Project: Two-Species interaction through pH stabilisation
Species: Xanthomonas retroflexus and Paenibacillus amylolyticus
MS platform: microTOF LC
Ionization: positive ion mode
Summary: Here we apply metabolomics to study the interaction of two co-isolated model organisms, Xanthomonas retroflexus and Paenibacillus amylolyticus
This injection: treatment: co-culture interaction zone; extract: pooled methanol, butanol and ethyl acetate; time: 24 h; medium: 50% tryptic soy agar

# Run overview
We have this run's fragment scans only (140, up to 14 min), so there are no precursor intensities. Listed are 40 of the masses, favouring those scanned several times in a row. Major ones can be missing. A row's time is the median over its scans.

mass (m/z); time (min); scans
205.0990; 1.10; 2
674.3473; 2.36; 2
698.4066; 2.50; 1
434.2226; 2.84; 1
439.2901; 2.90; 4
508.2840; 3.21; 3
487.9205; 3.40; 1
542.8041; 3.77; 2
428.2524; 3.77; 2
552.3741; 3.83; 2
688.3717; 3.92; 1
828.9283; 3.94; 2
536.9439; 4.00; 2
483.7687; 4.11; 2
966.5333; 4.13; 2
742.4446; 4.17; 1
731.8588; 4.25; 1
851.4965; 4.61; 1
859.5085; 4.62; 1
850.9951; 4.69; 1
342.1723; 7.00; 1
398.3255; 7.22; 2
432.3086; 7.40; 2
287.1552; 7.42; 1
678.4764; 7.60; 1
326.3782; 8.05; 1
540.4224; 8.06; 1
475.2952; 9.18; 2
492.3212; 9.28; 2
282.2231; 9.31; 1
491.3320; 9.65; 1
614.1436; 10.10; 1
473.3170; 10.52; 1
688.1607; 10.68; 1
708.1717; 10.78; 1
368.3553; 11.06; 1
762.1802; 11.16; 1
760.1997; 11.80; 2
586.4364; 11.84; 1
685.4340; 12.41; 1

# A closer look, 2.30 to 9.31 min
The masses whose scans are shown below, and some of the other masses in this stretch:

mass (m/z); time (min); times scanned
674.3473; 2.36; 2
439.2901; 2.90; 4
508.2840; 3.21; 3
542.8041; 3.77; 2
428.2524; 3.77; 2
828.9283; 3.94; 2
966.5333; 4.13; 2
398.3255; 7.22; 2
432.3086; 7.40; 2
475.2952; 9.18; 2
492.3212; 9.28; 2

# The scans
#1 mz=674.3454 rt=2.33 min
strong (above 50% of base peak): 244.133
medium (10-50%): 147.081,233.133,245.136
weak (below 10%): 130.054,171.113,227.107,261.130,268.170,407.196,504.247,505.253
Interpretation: Likely formula C32H47N7O9 ([M+H]+, ion C32H48N7O9+). A better scan would help confirm this.
Peaks:
  233.133 C18H17+
  147.081 C10H11O+
Ranked candidates for C32H47N7O9 [M+H]+:
  CC(N)C(=O)NC(C(=O)N1CCCC1C(=O)NC(Cc1ccc(O)cc1)C(=O)N1CCCC1C(=O)NC(CCC(N)=O)C(=O)O)C(C)C, p=0.37
  not listed, p=0.63

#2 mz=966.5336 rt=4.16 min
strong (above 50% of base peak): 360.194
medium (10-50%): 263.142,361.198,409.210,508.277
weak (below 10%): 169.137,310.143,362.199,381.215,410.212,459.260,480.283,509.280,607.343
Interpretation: Tentative composition C48H72N9O12+. A better scan would help confirm this.

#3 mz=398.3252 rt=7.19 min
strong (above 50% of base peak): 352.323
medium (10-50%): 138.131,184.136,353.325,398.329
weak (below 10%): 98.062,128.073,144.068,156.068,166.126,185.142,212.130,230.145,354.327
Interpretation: Tentative composition C23H44NO4+.
Peaks:
  398.329 precursor
  352.323 C22H42NO2+
  212.130 C11H18NO3+
  184.136 C10H18NO2+
  156.068 C7H10NO3+
  98.062 C5H8NO+

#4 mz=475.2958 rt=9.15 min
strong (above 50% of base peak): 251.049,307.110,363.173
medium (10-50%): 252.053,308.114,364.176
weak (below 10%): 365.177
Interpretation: Likely formula C28H43O4P ([M+H]+, ion C28H44O4P+). Likely class: Organic phosphoric acids and derivatives.
Peaks:
  363.173 C20H28O4P+
  307.110 C16H20O4P+

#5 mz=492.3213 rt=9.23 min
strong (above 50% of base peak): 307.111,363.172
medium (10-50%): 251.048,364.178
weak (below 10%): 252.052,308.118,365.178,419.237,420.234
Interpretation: [M+NH4]+ of C28H43O4P; best candidate, uncertain: bis(2,4-ditert-butylphenyl) hydrogen phosphate, CC(C)(C)c1ccc(OP(=O)(O)Oc2ccc(C(C)(C)C)cc2C(C)(C)C)c(C(C)(C)C)c1. Likely class: Organic phosphoric acids and derivatives.
Peaks:
  419.237 C24H36O4P+
  363.172 C20H28O4P+
  307.111 C16H20O4P+
Ranked candidates for C28H43O4P [M+NH4]+:
  bis(2,4-ditert-butylphenyl) hydrogen phosphate, CC(C)(C)c1ccc(OP(=O)(O)Oc2ccc(C(C)(C)C)cc2C(C)(C)C)c(C(C)(C)C)c1, p=0.64
  bis(2,6-ditert-butylphenyl) hydrogen phosphate, CC(C)(C)c1cccc(C(C)(C)C)c1OP(=O)(O)Oc1c(C(C)(C)C)cccc1C(C)(C)C, p=0.04
  bis(3,5-ditert-butylphenyl) hydrogen phosphate, CC(C)(C)c1cc(OP(=O)(O)Oc2cc(C(C)(C)C)cc(C(C)(C)C)c2)cc(C(C)(C)C)c1, p=0.03
  not listed, p=0.29

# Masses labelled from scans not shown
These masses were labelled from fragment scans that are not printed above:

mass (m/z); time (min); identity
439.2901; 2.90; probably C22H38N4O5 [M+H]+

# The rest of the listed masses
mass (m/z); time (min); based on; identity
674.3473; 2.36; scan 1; probably C32H47N7O9 [M+H]+
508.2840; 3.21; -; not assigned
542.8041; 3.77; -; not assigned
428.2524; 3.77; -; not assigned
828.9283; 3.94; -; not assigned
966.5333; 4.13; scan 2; tentatively C48H72N9O12+
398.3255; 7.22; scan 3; tentatively C23H44NO4+
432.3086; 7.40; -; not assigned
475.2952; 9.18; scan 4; probably C28H43O4P [M+H]+
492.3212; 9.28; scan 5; tentatively bis(2,4-ditert-butylphenyl) hydrogen phosphate, C28H43O4P [M+NH4]+, usually a lab contaminant